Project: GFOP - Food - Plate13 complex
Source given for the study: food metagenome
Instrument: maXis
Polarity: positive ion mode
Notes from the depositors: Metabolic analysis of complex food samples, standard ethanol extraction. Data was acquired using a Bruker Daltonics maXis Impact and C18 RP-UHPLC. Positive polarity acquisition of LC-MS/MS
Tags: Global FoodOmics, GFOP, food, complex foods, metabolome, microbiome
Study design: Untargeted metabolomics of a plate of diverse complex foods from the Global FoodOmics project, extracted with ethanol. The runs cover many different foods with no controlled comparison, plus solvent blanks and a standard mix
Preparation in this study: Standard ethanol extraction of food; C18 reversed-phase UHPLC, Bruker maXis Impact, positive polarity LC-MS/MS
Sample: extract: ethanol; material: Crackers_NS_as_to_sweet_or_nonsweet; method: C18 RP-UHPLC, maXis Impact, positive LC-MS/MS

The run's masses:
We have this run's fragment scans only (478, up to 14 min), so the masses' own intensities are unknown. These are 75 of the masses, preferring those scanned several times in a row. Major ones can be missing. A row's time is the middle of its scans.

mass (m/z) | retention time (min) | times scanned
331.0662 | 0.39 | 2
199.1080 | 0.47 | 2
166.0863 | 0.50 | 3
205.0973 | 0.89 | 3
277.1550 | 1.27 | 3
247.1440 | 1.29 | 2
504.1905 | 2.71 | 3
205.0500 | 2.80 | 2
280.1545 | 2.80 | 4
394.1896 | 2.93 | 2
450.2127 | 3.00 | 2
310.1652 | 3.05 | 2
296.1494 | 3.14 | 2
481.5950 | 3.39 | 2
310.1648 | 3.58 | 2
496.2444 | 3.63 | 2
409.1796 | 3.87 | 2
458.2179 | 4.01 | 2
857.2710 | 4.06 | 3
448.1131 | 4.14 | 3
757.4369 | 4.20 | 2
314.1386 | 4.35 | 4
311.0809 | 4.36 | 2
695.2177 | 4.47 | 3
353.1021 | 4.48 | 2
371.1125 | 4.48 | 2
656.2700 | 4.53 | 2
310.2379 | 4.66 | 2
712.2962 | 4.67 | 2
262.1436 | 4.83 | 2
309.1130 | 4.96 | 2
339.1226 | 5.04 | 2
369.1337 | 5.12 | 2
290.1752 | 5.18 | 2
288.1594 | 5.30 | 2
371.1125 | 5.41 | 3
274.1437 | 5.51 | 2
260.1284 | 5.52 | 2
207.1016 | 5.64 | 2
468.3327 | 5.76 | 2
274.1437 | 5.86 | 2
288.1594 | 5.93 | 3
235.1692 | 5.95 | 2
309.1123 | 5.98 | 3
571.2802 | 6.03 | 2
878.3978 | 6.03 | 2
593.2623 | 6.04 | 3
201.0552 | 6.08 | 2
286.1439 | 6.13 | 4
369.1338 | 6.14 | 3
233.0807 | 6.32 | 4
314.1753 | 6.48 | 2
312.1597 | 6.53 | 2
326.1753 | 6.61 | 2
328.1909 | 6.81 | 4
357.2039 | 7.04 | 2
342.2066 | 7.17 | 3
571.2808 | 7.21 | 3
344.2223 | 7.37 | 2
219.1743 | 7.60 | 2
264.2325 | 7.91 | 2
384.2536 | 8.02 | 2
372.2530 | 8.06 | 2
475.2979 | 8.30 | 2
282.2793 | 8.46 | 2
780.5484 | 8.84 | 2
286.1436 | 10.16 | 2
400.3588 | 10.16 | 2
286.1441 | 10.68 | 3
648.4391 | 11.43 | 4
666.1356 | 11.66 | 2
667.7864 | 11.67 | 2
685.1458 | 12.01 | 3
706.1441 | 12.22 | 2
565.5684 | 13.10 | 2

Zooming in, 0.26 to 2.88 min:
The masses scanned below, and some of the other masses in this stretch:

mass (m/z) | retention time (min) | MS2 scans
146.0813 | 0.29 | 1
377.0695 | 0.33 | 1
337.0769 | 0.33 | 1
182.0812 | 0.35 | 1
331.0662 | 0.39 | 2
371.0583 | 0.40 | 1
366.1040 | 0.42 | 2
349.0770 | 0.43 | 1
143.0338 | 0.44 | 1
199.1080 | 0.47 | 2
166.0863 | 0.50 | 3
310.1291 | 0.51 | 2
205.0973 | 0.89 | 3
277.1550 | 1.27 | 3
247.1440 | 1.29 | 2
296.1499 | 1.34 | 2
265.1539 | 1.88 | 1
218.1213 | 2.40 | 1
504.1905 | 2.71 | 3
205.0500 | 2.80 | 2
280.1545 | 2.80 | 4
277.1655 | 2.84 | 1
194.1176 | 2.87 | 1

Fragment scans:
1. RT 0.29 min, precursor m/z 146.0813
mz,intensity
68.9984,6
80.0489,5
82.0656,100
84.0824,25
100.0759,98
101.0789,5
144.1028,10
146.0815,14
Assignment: C6H12NO3+; most likely C6H11NO3 as [M+H]+. No structure assigned.
Candidates for C6H11NO3 [M+H]+, with the chance of each: CN1CC(O)CC1C(=O)O 0.30 | O=C(O)C1CCC(O)CN1 0.09 | other 0.61
Peak assignments: m/z 80.0489 C5H6N+ | m/z 82.0656 C5H8N+ loss of CH2O2 + H2O | m/z 100.0759 C5H10NO+ loss of CH2O2 | m/z 146.0815 precursor

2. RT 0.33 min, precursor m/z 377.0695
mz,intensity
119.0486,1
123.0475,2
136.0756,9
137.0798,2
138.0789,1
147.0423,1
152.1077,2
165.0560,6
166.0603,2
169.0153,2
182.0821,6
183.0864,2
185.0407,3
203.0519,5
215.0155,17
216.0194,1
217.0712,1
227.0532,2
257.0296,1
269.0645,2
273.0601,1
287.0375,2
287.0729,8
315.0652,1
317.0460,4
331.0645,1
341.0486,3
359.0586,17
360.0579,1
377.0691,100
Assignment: C12H18NaO12+; most likely C12H18O12 as [M+Na]+. No structure assigned.
Peak assignments: m/z 119.0486 C8H7O+ | m/z 147.0423 C7H8NaO2+ | m/z 203.0519 C6H12NaO6+ | m/z 215.0155 C6H8NaO7+ | m/z 217.0712 C9H13O6+ | m/z 227.0532 C8H12NaO6+ | m/z 257.0296 C10H9O8+ | m/z 273.0601 C11H13O8+ | m/z 287.0375 C9H12NaO9+ loss of C3H6O3 | m/z 331.0645 C11H16NaO10+ loss of CH2O2 | m/z 359.0586 C12H16NaO11+ loss of H2O | m/z 377.0691 precursor

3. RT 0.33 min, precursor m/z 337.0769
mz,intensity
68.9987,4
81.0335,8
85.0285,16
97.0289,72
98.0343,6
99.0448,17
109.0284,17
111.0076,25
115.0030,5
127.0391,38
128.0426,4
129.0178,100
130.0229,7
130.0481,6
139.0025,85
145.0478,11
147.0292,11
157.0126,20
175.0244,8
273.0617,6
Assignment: Composition C12H17O11+; not identified further.
Peak assignments: m/z 81.0335 C5H5O+ | m/z 85.0285 C4H5O2+ | m/z 97.0289 C5H5O2+ | m/z 99.0448 C5H7O2+ | m/z 109.0284 C6H5O2+ | m/z 111.0076 C5H3O3+ | m/z 115.0030 C4H3O4+ | m/z 127.0391 C6H7O3+ | m/z 129.0178 C5H5O4+ | m/z 147.0292 C5H7O5+ | m/z 157.0126 C6H5O5+ | m/z 175.0244 C6H7O6+ | m/z 273.0617 C11H13O8+ loss of CH2O2 + H2O

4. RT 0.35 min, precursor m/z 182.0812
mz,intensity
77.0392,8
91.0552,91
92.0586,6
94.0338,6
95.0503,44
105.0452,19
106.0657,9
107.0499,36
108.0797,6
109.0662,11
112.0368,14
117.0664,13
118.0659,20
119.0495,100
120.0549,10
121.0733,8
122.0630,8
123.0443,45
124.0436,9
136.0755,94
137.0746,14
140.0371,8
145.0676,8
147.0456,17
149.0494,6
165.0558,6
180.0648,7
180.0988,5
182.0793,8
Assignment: C9H12NO3+; most likely C9H11NO3 as [M+H]+. No structure assigned. This scan alone may not settle the call.
Peak assignments: m/z 77.0392 C6H5+ | m/z 91.0552 C7H7+ loss of C2H5NO3 | m/z 106.0657 C7H8N+ loss of C2H4O3 | m/z 107.0499 C7H7O+ loss of C2H5NO2 | m/z 118.0659 C8H8N+ loss of CH2O2 + H2O | m/z 119.0495 C8H7O+ loss of CH5NO2 | m/z 123.0443 C7H7O2+ loss of C2H5NO | m/z 136.0755 C8H10NO+ loss of CH2O2 | m/z 182.0793 precursor

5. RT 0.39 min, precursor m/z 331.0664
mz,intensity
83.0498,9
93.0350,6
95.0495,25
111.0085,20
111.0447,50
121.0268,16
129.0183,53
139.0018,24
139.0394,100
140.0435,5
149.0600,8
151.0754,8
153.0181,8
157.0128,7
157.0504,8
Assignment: Composition C13H15O10+; not identified further.
Peak assignments: m/z 83.0498 C5H7O+ | m/z 95.0495 C6H7O+ | m/z 111.0085 C5H3O3+ | m/z 111.0447 C6H7O2+ | m/z 129.0183 C5H5O4+ | m/z 139.0394 C7H7O3+ | m/z 149.0600 C9H9O2+ | m/z 151.0754 C9H11O2+ | m/z 153.0181 C7H5O4+ | m/z 157.0128 C6H5O5+ | m/z 157.0504 C7H9O4+

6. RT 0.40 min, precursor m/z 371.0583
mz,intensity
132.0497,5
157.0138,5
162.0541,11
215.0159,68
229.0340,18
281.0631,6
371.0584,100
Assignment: Ion formula probably C13H16NaO11+. This ion alone may not settle the call.
Peak assignments: m/z 157.0138 C6H5O5+ | m/z 215.0159 C6H8NaO7+ | m/z 229.0340 C9H9O7+ | m/z 281.0631 C11H14NaO7+ loss of C2H2O4 | m/z 371.0584 precursor

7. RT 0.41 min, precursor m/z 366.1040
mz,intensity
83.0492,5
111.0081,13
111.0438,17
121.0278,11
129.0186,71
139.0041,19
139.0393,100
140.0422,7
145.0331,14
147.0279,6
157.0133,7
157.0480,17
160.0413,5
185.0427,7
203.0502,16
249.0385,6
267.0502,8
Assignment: Low-mass fragments fit 157.0133 C6H5O5+, 139.0393 C7H7O3+, 129.0186 C5H5O4+, 111.0438 C6H7O2+, 111.0081 C5H3O3+.

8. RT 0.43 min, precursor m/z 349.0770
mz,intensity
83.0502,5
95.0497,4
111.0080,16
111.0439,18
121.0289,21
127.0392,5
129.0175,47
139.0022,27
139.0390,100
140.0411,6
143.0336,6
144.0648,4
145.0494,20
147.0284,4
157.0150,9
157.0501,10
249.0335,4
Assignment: Ion formula probably C13H17O11+.
Peak assignments: m/z 83.0502 C5H7O+ | m/z 95.0497 C6H7O+ | m/z 111.0080 C5H3O3+ | m/z 111.0439 C6H7O2+ | m/z 121.0289 C7H5O2+ | m/z 127.0392 C6H7O3+ | m/z 129.0175 C5H5O4+ | m/z 139.0390 C7H7O3+ | m/z 143.0336 C6H7O4+ | m/z 145.0494 C6H9O4+ | m/z 147.0284 C5H7O5+ | m/z 157.0501 C7H9O4+

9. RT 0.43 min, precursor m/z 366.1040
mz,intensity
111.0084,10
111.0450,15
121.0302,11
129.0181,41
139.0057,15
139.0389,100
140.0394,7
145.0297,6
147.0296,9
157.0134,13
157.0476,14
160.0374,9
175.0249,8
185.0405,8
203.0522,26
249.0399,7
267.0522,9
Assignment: Ion formula probably C13H20NO11+. This ion alone may not settle the call.
Peak assignments: m/z 111.0084 C5H3O3+ | m/z 111.0450 C6H7O2+ | m/z 129.0181 C5H5O4+ | m/z 139.0389 C7H7O3+ | m/z 147.0296 C5H7O5+ | m/z 157.0134 C6H5O5+ | m/z 249.0399 C12H9O6+

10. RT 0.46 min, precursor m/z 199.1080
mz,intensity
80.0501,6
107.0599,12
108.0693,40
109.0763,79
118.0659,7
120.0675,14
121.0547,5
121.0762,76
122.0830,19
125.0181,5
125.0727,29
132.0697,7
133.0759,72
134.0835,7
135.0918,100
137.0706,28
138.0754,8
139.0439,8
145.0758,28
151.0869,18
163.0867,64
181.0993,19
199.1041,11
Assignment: C9H15N2O3+; most likely C9H14N2O3 as [M+H]+. No structure assigned. Likely class: Diazines.
Candidates for C9H14N2O3 [M+H]+, with the chance of each: 2-Methyl-3-(2',3',4'-trihydroxybutyl)pyrazine, Cc1nccnc1CC(O)C(O)CO 0.36 | 4-(6-methylpyrazin-2-yl)butane-1,2,3-triol, Cc1cncc(CC(O)C(O)CO)n1 0.17 | other 0.47
Peak assignments: m/z 80.0501 C5H6N+ | m/z 107.0599 C6H7N2+ loss of C3H8O3 | m/z 109.0763 C6H9N2+ loss of C3H6O3 | m/z 118.0659 C8H8N+ | m/z 120.0675 C7H8N2+• | m/z 121.0762 C7H9N2+ loss of C2H6O3 | m/z 122.0830 C7H10N2+• | m/z 133.0759 C8H9N2+ | m/z 135.0918 C8H11N2+ loss of CH2O2 + H2O | m/z 137.0706 C7H9N2O+ loss of C2H6O2 | m/z 145.0758 C9H9N2+ loss of 3 H2O | m/z 151.0869 C8H11N2O+ loss of CH4O2 | m/z 163.0867 C9H11N2O+ loss of 2 H2O

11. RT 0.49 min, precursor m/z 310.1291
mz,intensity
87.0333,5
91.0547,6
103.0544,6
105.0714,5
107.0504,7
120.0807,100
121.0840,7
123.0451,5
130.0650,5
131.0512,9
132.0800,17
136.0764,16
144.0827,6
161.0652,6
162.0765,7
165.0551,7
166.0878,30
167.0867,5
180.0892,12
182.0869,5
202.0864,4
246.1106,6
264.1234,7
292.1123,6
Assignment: Composition C15H20NO6+; not identified further. Likely class: Carboxylic acids and derivatives. This scan alone may not settle the call.
Candidates for C15H21NO7 [M+H-H2O]+, with the chance of each: O=CC(NC(Cc1ccccc1)C(=O)O)C(O)C(O)C(O)CO 0.25 | other 0.75
Peak assignments: m/z 91.0547 C7H7+ | m/z 103.0544 C8H7+ | m/z 120.0807 C8H10N+ | m/z 123.0451 C7H7O2+ | m/z 130.0650 C9H8N+ | m/z 132.0800 C9H10N+ | m/z 136.0764 C8H10NO+ | m/z 162.0765 C6H12NO4+ | m/z 165.0551 C9H9O3+ | m/z 202.0864 C12H12NO2+ | m/z 264.1234 C14H18NO4+ loss of CH2O2

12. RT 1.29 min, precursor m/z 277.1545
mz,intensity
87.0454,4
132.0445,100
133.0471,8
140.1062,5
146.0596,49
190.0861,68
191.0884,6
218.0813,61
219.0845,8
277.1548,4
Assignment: Ion formula probably C15H21N2O3+.
Candidates for C15H21N2O3 [M]+, with the chance of each: C[N+](C)(C)CCOC(=O)CC1C(=O)Nc2ccccc21 (in silico) 0.13 | other 0.87
Peak assignments: m/z 132.0445 C8H6NO+ | m/z 140.1062 C8H14NO+ | m/z 146.0596 C9H8NO+ | m/z 190.0861 C11H12NO2+ loss of C4H9NO | m/z 218.0813 C12H12NO3+ loss of C3H9N | m/z 277.1548 precursor

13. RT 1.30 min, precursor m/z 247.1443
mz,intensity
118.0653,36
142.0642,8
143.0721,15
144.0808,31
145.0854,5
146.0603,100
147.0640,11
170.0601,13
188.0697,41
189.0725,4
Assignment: Ion formula probably C14H19N2O2+. The call may need more than this one scan.
Peak assignments: m/z 118.0653 C8H8N+ | m/z 143.0721 C10H9N+• | m/z 144.0808 C10H10N+ | m/z 146.0603 C9H8NO+ | m/z 170.0601 C11H8NO+

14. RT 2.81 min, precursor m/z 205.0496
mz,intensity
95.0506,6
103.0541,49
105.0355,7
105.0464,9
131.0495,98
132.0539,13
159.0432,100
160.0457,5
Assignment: Composition C11H9O4+; not identified further. This ion alone may not settle the call.
Peak assignments: m/z 103.0541 C8H7+ | m/z 131.0495 C9H7O+ loss of C2H2O3

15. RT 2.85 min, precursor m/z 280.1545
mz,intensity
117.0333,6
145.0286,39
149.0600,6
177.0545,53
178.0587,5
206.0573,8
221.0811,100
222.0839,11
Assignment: Composition C15H22NO4+; not identified further.
Peak assignments: m/z 117.0333 C8H5O+ | m/z 145.0286 C9H5O2+ | m/z 149.0600 C9H9O2+ | m/z 177.0545 C10H9O3+ | m/z 221.0811 C12H13O4+ loss of C3H9N

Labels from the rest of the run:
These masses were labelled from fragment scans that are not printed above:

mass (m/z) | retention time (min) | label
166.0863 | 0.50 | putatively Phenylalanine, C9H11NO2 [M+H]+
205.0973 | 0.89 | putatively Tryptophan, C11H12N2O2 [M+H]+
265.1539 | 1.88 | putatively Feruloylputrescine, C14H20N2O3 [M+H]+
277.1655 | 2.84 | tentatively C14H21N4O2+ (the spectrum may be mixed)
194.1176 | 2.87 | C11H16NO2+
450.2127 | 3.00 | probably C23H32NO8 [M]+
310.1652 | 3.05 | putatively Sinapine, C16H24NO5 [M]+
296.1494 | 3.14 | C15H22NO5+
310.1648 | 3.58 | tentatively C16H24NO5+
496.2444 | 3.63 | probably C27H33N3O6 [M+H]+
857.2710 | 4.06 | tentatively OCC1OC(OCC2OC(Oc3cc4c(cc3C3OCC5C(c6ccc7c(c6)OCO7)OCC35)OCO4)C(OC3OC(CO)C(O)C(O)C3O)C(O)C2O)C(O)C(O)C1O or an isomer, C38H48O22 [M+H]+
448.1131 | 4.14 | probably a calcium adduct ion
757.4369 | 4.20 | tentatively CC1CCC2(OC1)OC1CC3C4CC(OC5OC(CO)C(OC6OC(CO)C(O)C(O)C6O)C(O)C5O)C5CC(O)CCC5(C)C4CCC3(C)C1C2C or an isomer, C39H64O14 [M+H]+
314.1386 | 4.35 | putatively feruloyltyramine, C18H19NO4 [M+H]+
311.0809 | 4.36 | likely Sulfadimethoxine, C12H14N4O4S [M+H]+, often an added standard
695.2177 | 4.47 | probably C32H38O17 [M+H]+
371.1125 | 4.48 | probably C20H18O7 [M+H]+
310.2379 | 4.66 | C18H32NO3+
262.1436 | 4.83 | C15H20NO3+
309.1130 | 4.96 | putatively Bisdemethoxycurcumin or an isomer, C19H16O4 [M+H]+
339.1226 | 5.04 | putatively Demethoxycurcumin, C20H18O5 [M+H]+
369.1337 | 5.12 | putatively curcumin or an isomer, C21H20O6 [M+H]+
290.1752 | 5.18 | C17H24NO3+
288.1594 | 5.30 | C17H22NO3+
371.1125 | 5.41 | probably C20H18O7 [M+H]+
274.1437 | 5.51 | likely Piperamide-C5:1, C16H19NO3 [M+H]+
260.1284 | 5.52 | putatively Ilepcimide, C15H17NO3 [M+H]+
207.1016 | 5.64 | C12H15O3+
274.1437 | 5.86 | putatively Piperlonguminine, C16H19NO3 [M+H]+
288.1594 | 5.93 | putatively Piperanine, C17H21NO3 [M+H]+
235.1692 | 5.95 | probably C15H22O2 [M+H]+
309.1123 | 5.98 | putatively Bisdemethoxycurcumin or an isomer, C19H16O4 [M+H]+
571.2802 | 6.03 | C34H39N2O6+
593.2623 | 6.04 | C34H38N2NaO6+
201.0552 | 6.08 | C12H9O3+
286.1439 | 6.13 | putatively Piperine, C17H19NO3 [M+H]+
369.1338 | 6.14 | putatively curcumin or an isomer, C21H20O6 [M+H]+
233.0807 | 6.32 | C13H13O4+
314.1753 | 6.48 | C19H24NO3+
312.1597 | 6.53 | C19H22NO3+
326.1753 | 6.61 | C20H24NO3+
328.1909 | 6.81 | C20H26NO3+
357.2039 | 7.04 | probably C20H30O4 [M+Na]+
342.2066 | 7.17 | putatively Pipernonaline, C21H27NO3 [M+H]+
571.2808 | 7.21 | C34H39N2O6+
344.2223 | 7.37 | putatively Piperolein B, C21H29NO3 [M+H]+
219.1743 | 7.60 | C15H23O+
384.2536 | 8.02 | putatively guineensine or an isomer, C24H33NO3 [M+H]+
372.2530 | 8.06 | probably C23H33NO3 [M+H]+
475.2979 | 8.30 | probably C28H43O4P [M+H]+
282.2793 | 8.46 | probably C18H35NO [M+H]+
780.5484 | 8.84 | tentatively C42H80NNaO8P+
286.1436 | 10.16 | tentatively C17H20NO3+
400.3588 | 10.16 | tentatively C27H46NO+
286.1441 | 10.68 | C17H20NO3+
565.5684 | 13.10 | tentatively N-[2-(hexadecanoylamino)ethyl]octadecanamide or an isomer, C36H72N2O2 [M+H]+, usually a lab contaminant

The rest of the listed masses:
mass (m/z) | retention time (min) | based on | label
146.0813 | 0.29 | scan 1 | probably C6H11NO3 [M+H]+
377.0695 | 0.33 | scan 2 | probably C12H18O12 [M+Na]+
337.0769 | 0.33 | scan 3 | C12H17O11+
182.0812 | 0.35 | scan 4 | probably C9H11NO3 [M+H]+
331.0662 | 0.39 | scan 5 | C13H15O10+
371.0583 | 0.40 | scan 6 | tentatively C13H16NaO11+
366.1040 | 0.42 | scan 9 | tentatively C13H20NO11+
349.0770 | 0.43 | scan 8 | tentatively C13H17O11+
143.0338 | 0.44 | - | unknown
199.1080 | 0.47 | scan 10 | probably C9H14N2O3 [M+H]+
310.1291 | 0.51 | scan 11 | probably C15H20NO6+
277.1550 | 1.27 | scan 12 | tentatively C15H21N2O3+
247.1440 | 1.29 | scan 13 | tentatively C14H19N2O2+
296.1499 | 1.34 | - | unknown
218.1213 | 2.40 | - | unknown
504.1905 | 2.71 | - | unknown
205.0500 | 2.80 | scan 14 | probably C11H9O4+
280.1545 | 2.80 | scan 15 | C15H22NO4+
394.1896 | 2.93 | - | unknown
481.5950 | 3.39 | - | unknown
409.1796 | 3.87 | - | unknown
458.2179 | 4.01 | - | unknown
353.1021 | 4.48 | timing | probably [M+H-H2O]+ of the molecule that gives 371.1125 (C20H18O7)
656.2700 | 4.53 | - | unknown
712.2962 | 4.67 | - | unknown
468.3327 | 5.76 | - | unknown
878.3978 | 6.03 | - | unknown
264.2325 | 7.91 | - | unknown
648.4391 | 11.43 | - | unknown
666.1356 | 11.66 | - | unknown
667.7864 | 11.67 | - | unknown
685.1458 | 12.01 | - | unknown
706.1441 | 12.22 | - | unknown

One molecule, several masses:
- At 4.48 min, 2 masses probably come from one molecule, C20H18O7: 371.1125 [M+H]+ and 353.1021 [M+H-H2O]+.